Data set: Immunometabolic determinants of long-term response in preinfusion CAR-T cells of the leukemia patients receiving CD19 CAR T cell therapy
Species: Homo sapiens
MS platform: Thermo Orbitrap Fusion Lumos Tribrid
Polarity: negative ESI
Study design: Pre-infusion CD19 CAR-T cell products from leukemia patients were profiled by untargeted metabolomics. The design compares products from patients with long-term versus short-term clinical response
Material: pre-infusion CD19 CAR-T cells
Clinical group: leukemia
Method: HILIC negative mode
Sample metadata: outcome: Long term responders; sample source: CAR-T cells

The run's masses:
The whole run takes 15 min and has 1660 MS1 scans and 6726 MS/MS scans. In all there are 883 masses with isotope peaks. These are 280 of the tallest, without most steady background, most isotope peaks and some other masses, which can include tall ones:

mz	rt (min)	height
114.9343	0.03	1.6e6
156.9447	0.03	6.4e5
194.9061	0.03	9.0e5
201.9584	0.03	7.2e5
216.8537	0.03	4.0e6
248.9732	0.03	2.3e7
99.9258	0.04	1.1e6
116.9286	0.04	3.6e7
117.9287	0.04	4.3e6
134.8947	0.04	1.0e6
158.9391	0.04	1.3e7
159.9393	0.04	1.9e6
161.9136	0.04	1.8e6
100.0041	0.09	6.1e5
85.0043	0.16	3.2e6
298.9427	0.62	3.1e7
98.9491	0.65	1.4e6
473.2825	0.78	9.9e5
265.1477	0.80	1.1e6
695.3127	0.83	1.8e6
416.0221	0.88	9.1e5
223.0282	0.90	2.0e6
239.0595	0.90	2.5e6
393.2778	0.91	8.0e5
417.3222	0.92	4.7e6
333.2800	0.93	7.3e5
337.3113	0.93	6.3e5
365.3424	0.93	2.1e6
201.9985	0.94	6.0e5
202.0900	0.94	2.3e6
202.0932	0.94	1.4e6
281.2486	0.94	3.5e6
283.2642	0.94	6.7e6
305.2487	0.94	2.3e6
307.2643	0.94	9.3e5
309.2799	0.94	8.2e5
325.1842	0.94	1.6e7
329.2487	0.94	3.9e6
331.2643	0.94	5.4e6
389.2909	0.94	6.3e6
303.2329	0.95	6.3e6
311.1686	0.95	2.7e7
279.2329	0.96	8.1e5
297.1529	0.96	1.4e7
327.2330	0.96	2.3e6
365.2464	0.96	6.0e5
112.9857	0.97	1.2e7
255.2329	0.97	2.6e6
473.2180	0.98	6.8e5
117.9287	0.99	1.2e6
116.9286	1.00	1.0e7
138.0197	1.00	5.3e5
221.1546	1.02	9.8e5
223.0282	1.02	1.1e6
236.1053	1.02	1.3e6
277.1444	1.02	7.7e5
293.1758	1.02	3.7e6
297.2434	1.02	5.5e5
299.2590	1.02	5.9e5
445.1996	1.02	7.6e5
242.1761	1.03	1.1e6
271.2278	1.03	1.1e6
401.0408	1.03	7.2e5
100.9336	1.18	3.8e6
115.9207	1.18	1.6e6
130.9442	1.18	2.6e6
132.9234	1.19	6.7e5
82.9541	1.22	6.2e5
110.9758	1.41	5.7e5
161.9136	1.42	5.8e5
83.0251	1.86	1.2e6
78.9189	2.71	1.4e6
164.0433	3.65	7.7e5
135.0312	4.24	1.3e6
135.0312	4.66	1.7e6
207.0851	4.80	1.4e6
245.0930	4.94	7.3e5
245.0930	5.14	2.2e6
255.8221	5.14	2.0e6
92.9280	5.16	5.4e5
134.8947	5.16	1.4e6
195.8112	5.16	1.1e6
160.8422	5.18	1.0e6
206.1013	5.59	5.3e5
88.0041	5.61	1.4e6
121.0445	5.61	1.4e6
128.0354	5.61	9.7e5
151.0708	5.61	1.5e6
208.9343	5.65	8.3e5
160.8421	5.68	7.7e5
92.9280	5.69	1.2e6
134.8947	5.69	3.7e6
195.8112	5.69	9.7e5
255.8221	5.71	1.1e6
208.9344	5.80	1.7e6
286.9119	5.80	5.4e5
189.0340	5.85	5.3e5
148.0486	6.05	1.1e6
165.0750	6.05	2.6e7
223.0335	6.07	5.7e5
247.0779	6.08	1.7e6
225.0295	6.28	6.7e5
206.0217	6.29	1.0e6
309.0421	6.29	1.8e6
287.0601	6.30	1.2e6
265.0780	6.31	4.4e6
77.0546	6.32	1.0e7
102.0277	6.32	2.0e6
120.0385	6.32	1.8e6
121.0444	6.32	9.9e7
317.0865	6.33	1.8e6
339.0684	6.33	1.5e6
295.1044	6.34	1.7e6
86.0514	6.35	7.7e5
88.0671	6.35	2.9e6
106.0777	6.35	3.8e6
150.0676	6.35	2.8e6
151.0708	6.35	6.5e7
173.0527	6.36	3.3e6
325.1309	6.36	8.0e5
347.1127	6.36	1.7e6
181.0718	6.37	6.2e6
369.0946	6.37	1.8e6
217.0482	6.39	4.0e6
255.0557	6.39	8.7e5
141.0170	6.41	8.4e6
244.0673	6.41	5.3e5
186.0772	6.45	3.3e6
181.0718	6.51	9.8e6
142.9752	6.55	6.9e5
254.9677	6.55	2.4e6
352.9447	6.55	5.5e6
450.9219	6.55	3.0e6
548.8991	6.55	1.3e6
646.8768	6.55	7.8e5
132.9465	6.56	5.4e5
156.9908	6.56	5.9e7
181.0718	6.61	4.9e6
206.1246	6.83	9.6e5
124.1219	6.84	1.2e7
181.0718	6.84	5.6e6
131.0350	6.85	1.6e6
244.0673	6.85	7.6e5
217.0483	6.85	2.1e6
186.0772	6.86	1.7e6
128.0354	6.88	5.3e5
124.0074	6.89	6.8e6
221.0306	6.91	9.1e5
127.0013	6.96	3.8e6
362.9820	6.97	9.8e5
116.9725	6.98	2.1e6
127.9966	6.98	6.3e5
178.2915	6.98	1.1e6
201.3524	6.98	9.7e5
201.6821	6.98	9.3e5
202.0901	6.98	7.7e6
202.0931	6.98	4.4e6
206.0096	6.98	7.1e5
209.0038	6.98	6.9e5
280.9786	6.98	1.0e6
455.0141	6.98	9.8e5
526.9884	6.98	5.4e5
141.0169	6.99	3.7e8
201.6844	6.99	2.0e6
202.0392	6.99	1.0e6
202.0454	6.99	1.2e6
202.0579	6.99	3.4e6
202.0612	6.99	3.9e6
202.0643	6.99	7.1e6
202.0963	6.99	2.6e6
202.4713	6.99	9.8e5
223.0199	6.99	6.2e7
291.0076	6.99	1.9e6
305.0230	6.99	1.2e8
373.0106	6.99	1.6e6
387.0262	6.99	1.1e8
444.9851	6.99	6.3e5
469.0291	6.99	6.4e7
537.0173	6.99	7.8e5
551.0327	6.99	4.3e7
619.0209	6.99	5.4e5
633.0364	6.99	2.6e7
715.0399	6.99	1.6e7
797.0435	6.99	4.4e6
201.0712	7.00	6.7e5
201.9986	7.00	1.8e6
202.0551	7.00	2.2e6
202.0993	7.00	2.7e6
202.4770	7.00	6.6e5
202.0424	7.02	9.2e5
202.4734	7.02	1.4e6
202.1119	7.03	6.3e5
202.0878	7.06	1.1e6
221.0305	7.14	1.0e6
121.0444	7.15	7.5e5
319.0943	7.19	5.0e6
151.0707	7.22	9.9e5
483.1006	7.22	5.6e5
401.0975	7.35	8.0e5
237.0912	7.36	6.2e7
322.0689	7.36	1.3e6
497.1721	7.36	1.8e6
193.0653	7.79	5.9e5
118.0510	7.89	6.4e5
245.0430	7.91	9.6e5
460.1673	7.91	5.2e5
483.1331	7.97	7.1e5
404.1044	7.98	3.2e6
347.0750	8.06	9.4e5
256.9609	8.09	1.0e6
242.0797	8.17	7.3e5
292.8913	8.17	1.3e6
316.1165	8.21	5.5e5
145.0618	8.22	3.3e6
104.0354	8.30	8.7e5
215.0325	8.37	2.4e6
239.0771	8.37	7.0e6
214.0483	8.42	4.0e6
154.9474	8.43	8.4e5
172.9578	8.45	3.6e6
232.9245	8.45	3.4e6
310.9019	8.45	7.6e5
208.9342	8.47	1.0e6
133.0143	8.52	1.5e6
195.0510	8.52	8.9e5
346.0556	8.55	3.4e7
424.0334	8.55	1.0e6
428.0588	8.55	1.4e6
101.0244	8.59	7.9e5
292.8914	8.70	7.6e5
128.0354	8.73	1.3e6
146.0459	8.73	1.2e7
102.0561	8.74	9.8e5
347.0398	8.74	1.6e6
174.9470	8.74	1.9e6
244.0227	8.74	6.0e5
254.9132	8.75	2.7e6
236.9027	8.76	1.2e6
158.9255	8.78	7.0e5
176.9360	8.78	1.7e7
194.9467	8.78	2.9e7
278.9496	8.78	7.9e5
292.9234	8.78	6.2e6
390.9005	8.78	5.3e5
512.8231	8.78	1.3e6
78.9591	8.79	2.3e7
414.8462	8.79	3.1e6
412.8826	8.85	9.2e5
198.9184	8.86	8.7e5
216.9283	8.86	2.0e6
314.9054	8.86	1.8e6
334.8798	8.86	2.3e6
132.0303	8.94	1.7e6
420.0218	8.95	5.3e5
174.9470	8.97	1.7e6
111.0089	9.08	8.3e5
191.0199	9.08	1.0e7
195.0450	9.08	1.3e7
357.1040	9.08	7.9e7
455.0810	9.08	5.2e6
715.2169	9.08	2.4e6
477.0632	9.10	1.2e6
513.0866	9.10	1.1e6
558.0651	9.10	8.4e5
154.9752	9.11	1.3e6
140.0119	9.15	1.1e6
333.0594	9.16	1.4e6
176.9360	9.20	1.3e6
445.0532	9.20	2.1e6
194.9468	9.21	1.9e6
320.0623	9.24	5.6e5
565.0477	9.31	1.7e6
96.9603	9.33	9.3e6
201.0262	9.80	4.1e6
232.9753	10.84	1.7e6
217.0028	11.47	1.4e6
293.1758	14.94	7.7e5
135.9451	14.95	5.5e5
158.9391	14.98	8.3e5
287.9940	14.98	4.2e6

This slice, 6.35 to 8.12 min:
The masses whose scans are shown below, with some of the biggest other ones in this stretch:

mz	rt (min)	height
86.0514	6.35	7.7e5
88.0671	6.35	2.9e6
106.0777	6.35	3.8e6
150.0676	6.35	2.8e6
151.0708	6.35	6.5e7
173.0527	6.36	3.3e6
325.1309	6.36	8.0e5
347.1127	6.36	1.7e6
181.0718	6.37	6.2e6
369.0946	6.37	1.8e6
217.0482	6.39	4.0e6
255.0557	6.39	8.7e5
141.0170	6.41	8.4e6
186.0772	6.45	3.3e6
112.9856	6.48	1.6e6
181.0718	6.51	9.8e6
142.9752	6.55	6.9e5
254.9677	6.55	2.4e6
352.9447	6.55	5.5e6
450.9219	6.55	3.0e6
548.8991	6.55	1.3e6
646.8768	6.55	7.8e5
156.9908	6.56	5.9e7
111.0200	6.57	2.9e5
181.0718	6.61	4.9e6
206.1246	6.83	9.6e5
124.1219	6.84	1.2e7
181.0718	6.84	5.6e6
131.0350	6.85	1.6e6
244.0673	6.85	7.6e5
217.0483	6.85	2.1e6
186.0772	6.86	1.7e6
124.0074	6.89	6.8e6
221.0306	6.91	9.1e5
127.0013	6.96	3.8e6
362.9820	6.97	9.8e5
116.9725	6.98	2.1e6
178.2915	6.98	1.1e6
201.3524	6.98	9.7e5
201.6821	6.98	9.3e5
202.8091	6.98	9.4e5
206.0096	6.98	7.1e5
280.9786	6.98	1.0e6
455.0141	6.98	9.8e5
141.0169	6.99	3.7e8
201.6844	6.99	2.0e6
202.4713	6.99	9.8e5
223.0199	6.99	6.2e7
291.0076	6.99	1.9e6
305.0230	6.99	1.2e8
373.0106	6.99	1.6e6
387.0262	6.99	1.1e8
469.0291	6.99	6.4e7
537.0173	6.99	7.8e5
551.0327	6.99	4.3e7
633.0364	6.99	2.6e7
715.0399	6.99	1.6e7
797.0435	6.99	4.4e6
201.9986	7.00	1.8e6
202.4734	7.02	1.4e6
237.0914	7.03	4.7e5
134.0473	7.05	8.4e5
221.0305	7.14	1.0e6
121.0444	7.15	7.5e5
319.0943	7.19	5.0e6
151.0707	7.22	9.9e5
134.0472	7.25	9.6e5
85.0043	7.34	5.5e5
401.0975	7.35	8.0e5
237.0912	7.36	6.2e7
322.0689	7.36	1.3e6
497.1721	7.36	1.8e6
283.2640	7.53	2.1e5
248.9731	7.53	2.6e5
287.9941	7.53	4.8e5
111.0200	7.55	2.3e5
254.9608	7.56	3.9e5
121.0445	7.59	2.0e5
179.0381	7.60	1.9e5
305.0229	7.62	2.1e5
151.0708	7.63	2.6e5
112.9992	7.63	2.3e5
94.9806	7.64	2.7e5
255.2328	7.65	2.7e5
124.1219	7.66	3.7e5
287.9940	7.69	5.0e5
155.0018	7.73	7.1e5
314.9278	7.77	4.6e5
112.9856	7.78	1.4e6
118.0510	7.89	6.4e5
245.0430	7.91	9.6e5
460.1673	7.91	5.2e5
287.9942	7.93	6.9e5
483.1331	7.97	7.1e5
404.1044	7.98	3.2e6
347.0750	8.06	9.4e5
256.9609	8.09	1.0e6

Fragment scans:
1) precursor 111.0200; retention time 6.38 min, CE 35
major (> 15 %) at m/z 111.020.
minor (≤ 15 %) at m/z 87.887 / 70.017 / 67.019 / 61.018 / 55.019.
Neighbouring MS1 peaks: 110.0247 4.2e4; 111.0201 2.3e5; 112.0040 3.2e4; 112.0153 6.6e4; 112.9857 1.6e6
C4H3N2O2-; most likely C4H4N2O2 as [M-H]-. No structure assigned.

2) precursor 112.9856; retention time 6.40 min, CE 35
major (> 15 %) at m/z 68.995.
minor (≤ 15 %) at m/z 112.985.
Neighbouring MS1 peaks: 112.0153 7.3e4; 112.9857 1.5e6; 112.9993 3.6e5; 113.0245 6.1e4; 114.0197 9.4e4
[M-H]- of C2HF3O2, probably Trifluoroacetic acid, O=C(O)C(F)(F)F. (p = 0.77). Likely class: Carboxylic acids and derivatives. A better scan would help confirm this.
Chance of each structure for C2HF3O2 [M-H]-: Trifluoroacetic acid, O=C(O)C(F)(F)F: 77% | not listed: 23%
Peak assignments: 112.985: precursor | 68.995: CF3- (CO2 lost)

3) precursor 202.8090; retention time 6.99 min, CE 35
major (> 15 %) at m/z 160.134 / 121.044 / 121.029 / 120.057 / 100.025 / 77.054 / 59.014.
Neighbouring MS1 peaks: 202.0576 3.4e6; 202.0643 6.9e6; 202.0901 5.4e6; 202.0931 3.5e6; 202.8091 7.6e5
Not annotated. The spectrum may be mixed.

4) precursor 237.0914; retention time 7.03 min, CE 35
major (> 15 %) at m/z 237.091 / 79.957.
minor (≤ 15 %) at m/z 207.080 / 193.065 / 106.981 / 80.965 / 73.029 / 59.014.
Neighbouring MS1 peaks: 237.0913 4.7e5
4-(2-Hydroxyethyl)-1-piperazineethanesulfonic acid, C8H18N2O4S, [M-H]-, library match (level 2). SMILES O=S(=O)(O)CCN1CCN(CCO)CC1 No standard was run, so an isomer is possible. (Organoheterocyclic compounds / Diazinanes).
Peak assignments: 237.091: precursor | 207.080: C7H15N2O3S- (CH2O lost) | 193.065: C6H13N2O3S- (C2H4O lost) | 106.981: C2H3O3S- | 80.965: HO3S-

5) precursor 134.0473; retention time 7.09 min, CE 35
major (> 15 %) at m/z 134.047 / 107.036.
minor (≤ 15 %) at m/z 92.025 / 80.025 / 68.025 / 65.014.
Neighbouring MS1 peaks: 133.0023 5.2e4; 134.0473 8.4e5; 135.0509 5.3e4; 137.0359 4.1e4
C5H5N5, seen as [M-H]-. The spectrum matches Adenine, Nc1ncnc2[nH]cnc12 (MSI level 2). Class: Organoheterocyclic compounds > Imidazopyrimidines.
Peak assignments: 134.047: precursor | 107.036: C4H3N4- (HCN lost) | 92.025: C4H2N3- (CH2N2 lost) | 80.025: C3H2N3- (C2H2N2 lost) | 65.014: C3HN2- (C2H3N3 lost)

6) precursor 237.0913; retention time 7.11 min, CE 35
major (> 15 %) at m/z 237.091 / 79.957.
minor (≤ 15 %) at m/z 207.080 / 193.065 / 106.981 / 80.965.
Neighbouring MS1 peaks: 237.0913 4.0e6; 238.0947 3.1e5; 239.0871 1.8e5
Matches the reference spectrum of 4-(2-Hydroxyethyl)-1-piperazineethanesulfonic acid. Formula C8H18N2O4S, ion [M-H]-, structure O=S(=O)(O)CCN1CCN(CCO)CC1. Class: Organoheterocyclic compounds > Diazinanes.
Peak assignments: 237.091: precursor | 207.080: C7H15N2O3S- (CH2O lost) | 193.065: C6H13N2O3S- (C2H4O lost) | 106.981: C2H3O3S- | 80.965: HO3S-

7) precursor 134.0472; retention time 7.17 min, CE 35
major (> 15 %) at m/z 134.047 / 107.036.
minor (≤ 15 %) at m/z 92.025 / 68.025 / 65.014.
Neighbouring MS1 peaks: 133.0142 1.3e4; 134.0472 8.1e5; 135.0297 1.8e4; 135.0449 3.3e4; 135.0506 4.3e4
C5H5N5, seen as [M-H]-; assigned to Adenine, Nc1nc[nH]c2ncnc1-2. (p = 0.95).
Chance of each structure for C5H5N5 [M-H]-: Adenine, Nc1nc[nH]c2ncnc1-2: 95% | not listed: 5%
Peak assignments: 134.047: precursor | 107.036: C4H3N4- (HCN lost) | 92.025: C4H2N3- (CH2N2 lost) | 65.014: C3HN2- (C2H3N3 lost)

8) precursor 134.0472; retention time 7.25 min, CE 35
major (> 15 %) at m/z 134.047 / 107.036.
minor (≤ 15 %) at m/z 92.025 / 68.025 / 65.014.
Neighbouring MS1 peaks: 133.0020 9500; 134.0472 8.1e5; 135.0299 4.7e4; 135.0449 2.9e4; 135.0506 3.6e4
C5H5N5, seen as [M-H]-; assigned to Adenine, Nc1nc[nH]c2ncnc1-2. (p = 0.95).
Chance of each structure for C5H5N5 [M-H]-: Adenine, Nc1nc[nH]c2ncnc1-2: 95% | not listed: 5%
Peak assignments: 134.047: precursor | 107.036: C4H3N4- (HCN lost) | 92.025: C4H2N3- (CH2N2 lost) | 65.014: C3HN2- (C2H3N3 lost)

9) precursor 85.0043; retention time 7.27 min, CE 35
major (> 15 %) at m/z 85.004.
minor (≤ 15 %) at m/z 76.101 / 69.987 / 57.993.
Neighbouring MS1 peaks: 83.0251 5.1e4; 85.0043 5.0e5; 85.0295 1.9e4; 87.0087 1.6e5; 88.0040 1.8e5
C2HN2O2-; most likely C2H2N2O2 as [M-H]-. No structure assigned. (p = 0.90).
Chance of each structure for C2H2N2O2 [M-H]-: 1-cyano-N-hydroxyformamide, N#CC(=O)NO: 14% | not listed: 86%
Peak assignments: 85.004: precursor | 57.993: CNO2- (HCN lost)

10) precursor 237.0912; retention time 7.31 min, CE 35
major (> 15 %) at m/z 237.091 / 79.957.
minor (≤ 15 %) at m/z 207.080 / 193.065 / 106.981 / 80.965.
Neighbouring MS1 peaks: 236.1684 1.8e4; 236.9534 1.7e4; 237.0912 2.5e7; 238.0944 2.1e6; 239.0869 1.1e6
Neutral formula C8H18N2O4S ([M-H]-); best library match 4-(2-Hydroxyethyl)-1-piperazineethanesulfonic acid, SMILES O=S(=O)(O)CCN1CCN(CCO)CC1. Belongs to Organoheterocyclic compounds / Diazinanes.
Peak assignments: 237.091: precursor | 207.080: C7H15N2O3S- (CH2O lost) | 193.065: C6H13N2O3S- (C2H4O lost) | 106.981: C2H3O3S- | 80.965: HO3S-

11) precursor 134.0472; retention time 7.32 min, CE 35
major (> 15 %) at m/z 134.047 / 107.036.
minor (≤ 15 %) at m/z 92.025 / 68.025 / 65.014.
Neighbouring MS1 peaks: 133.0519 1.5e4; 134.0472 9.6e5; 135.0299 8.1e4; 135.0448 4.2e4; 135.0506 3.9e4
C5H5N5, seen as [M-H]-; assigned to Adenine, Nc1nc[nH]c2ncnc1-2. (p = 0.95).
Chance of each structure for C5H5N5 [M-H]-: Adenine, Nc1nc[nH]c2ncnc1-2: 95% | not listed: 5%
Peak assignments: 134.047: precursor | 107.036: C4H3N4- (HCN lost) | 92.025: C4H2N3- (CH2N2 lost) | 65.014: C3HN2- (C2H3N3 lost)

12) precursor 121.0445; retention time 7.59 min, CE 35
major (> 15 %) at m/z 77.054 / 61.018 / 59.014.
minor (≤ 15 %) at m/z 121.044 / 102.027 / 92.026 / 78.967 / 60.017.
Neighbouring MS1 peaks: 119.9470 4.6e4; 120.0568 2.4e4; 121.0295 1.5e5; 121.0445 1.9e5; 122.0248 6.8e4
Neutral losses: CO2 to 77.054.

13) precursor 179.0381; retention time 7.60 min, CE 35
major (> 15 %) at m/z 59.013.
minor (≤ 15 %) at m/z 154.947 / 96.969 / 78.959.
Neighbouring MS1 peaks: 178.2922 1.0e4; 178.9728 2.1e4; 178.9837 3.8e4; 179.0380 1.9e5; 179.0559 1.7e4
Small ions: 59.013 C2H3O2-. Tentative formulas, best first: C6H11O4S-, score 0.78. If right, neutral C6H12O4S, [M-H]-.

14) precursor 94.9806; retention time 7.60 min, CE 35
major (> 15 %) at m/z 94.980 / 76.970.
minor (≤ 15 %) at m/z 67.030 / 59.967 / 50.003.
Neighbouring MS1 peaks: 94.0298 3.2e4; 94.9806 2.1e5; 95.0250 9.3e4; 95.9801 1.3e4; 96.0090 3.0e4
Likely inorganic or metal-containing ion. A better scan would help confirm this. (p = 0.78)

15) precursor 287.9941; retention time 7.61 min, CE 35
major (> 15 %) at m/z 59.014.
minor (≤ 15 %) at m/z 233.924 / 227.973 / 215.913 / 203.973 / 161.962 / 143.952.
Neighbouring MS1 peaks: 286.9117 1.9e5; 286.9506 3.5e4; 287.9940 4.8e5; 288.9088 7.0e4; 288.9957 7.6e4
Small ions: 59.014 C2H3O2-. Tentative formulas, best first: C8H8N3O5P2-, score 0.29.

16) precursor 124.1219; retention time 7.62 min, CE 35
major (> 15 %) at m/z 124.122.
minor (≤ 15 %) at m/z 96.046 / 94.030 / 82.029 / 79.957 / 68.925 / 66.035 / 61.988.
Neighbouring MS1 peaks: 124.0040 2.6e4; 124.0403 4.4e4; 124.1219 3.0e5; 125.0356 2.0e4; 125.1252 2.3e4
Unassigned.

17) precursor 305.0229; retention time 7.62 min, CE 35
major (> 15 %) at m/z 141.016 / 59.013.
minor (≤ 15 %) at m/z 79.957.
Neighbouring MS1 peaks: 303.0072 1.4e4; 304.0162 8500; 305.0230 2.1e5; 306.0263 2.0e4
Likely salt cluster ion: C8H12O8Na3-. (p = 0.96)

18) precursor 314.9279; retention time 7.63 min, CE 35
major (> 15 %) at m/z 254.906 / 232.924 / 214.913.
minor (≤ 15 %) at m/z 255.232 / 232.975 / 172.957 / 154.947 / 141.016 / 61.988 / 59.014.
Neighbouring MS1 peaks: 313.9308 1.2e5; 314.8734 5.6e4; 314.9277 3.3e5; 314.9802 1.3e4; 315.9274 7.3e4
Likely inorganic or metal-containing ion. (p = 0.80)

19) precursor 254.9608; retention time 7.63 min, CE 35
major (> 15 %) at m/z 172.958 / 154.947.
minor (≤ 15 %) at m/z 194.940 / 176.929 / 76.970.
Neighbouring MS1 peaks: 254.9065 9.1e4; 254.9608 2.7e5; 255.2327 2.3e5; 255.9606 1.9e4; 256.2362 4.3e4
Likely inorganic or metal-containing ion. (p = 0.80) The spectrum may be mixed.

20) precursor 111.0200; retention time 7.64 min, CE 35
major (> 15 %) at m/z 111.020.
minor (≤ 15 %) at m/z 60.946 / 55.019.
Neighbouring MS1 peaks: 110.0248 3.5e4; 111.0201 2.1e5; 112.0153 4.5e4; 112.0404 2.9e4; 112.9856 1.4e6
C4H3N2O2-; most likely C4H4N2O2 as [M-H]-. No structure assigned. A better scan would help confirm this. (p = 0.83).
Chance of each structure for C4H4N2O2 [M-H]-: 1H-pyrazole-5-carboxylic acid, O=C(O)c1cc[nH]n1: 13% | 3H-imidazole-4-carboxylic acid, O=C(O)c1c[nH]cn1: 9% | 4-hydroxy-1H-pyrimidin-6-one, O=c1cc(O)nc[nH]1: 6% | 4-hydroperoxypyridazine, OOc1ccnnc1: 4% | not listed: 68%
Peak assignments: 111.020: precursor | 55.019: C3H3O- (CN2O lost)

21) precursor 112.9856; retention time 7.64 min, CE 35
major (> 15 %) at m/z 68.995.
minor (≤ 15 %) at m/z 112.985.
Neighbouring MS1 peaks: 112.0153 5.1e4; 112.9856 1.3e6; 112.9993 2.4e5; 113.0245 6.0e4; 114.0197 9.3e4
[M-H]- of C2HF3O2, probably Trifluoroacetic acid, O=C(O)C(F)(F)F. (p = 0.77). Likely class: Carboxylic acids and derivatives. A better scan would help confirm this.
Chance of each structure for C2HF3O2 [M-H]-: Trifluoroacetic acid, O=C(O)C(F)(F)F: 77% | not listed: 23%
Peak assignments: 112.985: precursor | 68.995: CF3- (CO2 lost)

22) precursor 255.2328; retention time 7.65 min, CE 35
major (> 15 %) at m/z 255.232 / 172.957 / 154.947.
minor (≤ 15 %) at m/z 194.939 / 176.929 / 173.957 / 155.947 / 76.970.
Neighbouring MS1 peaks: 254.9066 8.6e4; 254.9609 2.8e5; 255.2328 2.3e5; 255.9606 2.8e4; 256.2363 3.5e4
The ion is C16H31O2-. Much of the strong signal is not assigned to this ion. The spectrum may be mixed.

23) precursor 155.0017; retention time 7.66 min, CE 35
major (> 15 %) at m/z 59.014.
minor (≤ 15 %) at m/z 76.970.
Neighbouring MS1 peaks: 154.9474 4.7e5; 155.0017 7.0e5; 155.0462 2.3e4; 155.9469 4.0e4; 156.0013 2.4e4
Ion formula probably C3H7O5S-. The call may need more than this one scan. (p = 0.84).
Chance of each structure for C3H8O5S [M-H]-: LLQ, O=S(=O)(O)CC(O)CO: 45% | 2,2-dihydroxypropane-1-sulfonic acid, CC(O)(O)CS(=O)(=O)O: 3% | not listed: 52%
Peak assignments: 59.014: C2H3O2- (CH4O3S lost)

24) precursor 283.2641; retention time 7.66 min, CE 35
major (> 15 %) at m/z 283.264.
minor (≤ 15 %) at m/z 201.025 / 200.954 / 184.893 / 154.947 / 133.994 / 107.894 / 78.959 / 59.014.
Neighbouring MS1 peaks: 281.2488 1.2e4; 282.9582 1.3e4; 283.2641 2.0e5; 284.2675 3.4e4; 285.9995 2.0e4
C18H35O2-; most likely C18H36O2 as [M-H]-. No structure assigned.

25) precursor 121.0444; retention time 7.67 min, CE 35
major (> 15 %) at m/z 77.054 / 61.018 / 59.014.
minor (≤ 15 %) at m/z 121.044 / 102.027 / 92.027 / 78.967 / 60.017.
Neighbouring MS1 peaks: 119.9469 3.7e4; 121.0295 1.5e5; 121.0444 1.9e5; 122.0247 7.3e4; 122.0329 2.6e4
Neutral losses: CO2 to 77.054.

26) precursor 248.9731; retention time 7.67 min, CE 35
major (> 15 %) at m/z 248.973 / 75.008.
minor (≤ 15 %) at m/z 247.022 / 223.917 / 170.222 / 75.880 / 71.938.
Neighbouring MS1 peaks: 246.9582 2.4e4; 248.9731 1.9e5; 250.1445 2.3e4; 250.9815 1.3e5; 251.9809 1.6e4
Ion formula probably C9H7Cl2O4-. A better scan would help confirm this. (p = 0.71).
Peak assignments: 248.973: precursor | 75.008: C2H3O3-

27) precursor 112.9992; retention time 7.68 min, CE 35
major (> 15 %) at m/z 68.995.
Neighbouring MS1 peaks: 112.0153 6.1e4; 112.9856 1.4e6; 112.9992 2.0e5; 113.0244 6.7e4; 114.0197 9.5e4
Ion formula probably C3HN2O3-. A better scan would help confirm this. Much of the strong signal is not assigned to this ion. The spectrum may be mixed.

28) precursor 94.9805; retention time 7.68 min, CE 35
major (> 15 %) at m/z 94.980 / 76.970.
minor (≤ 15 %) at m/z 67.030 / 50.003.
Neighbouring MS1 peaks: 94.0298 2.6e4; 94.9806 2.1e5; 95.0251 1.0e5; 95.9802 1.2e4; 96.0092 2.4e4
Likely inorganic or metal-containing ion. (p = 0.80)

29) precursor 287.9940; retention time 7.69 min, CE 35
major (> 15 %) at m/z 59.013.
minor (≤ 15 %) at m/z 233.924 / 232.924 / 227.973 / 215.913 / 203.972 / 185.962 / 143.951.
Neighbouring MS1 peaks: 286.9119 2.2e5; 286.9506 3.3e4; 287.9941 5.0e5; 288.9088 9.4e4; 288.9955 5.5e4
Small ions: 59.013 C2H3O2-. Tentative formulas, best first: C8H8N3O5P2-, score 0.23.

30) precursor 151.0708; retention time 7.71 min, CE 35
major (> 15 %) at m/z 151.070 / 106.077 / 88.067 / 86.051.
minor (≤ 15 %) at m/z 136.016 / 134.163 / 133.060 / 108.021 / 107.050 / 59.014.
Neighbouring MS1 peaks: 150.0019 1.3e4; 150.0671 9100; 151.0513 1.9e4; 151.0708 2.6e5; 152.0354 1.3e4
Small ions: 59.014 C2H3O2-.

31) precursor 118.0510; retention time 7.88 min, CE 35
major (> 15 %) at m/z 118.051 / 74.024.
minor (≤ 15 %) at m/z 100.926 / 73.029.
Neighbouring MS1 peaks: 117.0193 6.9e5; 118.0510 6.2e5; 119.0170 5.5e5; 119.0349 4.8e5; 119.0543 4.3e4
The ion is C4H8NO3-. (p = 1.00).
Peak assignments: 118.051: precursor | 74.024: C2H4NO2- (C2H4O lost)

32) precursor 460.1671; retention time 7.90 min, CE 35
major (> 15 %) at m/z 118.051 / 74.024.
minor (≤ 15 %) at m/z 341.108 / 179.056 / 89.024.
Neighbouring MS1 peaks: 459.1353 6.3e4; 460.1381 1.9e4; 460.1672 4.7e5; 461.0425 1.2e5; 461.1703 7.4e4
Ion formula probably C16H30NO14-. (p = 0.57).
Peak assignments: 341.108: C12H21O11- | 118.051: C4H8NO3- | 74.024: C2H4NO2-

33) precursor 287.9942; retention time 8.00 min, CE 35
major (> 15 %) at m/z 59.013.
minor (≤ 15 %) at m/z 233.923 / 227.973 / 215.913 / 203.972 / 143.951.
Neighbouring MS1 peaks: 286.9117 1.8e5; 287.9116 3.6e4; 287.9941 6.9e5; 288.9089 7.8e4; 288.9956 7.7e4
Tentative formulas, best first: C8H8N3O5P2-, score 0.64. If right, neutral C8H9N3O5P2, [M-H]-. Assuming C8H8N3O5P2-: assigned product ions: 227.973 C6H4N3O3P2-, 203.972 C4H4N3O3P2-, 59.013 C2H3O2-.

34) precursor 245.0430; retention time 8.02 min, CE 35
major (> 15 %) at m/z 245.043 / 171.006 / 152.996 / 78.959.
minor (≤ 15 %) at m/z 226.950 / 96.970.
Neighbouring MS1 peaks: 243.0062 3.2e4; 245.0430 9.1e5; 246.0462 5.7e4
The ion is C6H14O8P-. (p = 1.00).
Peak assignments: 245.043: precursor | 171.006: C3H8O6P- (C3H6O2 lost) | 152.996: C3H6O5P- (C3H8O3 lost) | 96.970: H2O4P- | 78.959: O3P-

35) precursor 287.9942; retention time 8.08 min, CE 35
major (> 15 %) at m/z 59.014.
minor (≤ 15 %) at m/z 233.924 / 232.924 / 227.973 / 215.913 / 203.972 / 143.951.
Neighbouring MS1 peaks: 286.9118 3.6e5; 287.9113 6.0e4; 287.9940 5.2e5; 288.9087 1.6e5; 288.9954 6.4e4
Tentative formulas, best first: C8H8N3O5P2-, score 0.53. If right, neutral C8H9N3O5P2, [M-H]-. Assuming C8H8N3O5P2-: assigned ions: 227.973 C6H4N3O3P2-, 203.972 C4H4N3O3P2-, 59.014 C2H3O2-.

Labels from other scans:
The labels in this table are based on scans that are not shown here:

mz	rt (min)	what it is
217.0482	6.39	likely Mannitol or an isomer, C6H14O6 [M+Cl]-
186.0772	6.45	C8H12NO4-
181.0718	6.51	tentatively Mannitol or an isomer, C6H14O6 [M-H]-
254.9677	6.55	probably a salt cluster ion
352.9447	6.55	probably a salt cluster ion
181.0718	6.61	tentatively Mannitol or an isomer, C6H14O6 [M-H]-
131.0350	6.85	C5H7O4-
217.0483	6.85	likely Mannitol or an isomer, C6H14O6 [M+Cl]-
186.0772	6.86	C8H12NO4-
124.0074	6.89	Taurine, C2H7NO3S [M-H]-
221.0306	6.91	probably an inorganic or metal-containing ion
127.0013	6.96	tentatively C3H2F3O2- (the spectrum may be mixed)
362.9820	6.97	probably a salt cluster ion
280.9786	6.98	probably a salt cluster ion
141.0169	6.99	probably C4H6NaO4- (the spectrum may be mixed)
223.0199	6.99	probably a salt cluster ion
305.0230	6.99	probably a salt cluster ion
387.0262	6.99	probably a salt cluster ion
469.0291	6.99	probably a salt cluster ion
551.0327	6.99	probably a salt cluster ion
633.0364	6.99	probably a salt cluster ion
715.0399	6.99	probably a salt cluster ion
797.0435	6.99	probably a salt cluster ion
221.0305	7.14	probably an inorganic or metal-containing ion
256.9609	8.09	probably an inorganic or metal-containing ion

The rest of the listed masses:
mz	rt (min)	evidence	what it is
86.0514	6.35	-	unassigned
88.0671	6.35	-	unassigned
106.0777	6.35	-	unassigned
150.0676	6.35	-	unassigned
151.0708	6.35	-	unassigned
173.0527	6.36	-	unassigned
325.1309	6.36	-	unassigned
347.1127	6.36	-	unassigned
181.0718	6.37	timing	probably [M-H]- of the molecule that gives 217.0482 (likely Mannitol or an isomer)
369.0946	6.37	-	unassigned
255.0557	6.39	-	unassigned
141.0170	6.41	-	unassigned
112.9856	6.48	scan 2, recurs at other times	likely Trifluoroacetic acid, C2HF3O2 [M-H]-, usually a lab contaminant (perhaps background, or a peak's tail)
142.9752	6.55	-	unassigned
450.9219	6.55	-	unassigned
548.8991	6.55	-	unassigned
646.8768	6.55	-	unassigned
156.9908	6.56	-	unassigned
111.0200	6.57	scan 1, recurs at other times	probably C4H4N2O2 [M-H]- (perhaps background, or a peak's tail)
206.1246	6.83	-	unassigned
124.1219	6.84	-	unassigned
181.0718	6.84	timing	probably [M-H]- of the molecule that gives 217.0483 (likely Mannitol or an isomer)
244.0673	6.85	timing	probably [M+NO3]- of the molecule that gives 217.0483 (likely Mannitol or an isomer)
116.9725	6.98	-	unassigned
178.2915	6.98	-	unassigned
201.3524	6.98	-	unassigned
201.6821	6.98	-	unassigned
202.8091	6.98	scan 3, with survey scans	probably an isotope peak of 202.4734
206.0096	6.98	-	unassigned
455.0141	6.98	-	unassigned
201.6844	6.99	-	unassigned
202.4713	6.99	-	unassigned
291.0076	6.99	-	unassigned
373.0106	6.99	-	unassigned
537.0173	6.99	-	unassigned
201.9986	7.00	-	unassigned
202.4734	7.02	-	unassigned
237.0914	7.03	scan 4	putatively 4-(2-Hydroxyethyl)-1-piperazineethanesulfonic acid, C8H18N2O4S [M-H]-, usually a lab contaminant
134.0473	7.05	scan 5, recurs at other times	putatively Adenine, C5H5N5 [M-H]- (perhaps background, or a peak's tail)
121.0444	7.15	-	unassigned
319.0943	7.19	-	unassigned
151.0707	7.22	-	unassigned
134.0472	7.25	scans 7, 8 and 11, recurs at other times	Adenine, C5H5N5 [M-H]- (perhaps background, or a peak's tail)
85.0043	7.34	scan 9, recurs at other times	probably C2H2N2O2 [M-H]- (perhaps background, or a peak's tail)
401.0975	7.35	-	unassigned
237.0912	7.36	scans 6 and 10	putatively 4-(2-Hydroxyethyl)-1-piperazineethanesulfonic acid, C8H18N2O4S [M-H]-, usually a lab contaminant
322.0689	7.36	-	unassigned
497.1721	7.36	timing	probably [2M+Na-2H]- of the molecule that gives 237.0912 (C8H18N2O4S), usually a lab contaminant
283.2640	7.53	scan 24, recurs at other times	probably C18H36O2 [M-H]- (perhaps background, or a peak's tail)
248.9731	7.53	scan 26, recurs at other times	tentatively C9H7Cl2O4- (perhaps background, or a peak's tail)
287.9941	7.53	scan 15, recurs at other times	unassigned (perhaps background, or a peak's tail)
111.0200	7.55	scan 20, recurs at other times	probably C4H4N2O2 [M-H]- (perhaps background, or a peak's tail)
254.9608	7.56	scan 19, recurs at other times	probably an inorganic or metal-containing ion (perhaps background, or a peak's tail)
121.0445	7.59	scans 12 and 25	unassigned
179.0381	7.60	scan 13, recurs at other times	unassigned (perhaps background, or a peak's tail)
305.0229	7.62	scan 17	probably a salt cluster ion
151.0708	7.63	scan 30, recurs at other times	unassigned (perhaps background, or a peak's tail)
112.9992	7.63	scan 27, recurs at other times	tentatively C3HN2O3- (the spectrum may be mixed) (perhaps background, or a peak's tail)
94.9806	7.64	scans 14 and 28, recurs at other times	probably an inorganic or metal-containing ion (perhaps background, or a peak's tail)
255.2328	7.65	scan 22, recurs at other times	probably C16H31O2- (the spectrum may be mixed) (perhaps background, or a peak's tail)
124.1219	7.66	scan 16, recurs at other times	unassigned (perhaps background, or a peak's tail)
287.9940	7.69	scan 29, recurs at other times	unassigned (perhaps background, or a peak's tail)
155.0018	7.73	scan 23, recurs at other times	tentatively C3H7O5S- (perhaps background, or a peak's tail)
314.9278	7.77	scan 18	probably an inorganic or metal-containing ion
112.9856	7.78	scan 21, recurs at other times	likely Trifluoroacetic acid, C2HF3O2 [M-H]-, usually a lab contaminant (perhaps background, or a peak's tail)
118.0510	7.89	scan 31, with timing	C4H8NO3-, probably an in-source fragment of the molecule that gives 460.1673 (tentatively C16H30NO14-)
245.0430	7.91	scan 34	C6H14O8P-
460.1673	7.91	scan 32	tentatively C16H30NO14-
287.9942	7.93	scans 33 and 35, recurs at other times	unassigned (perhaps background, or a peak's tail)
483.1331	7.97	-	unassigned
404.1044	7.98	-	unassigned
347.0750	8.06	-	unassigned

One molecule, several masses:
- At 6.39 min, 2 masses probably come from one molecule, likely Mannitol or an isomer (C6H14O6): 217.0482 [M+Cl]- and 181.0718 [M-H]-.
- At 6.85 min, 3 masses probably come from one molecule, likely Mannitol or an isomer (C6H14O6): 217.0483 [M+Cl]-, 181.0718 [M-H]- and 244.0673 [M+NO3]-.
- At 7.36 min, 2 masses probably come from one molecule, putatively 4-(2-Hydroxyethyl)-1-piperazineethanesulfonic acid (C8H18N2O4S), usually a lab contaminant: 237.0912 [M-H]- and 497.1721 [2M+Na-2H]-.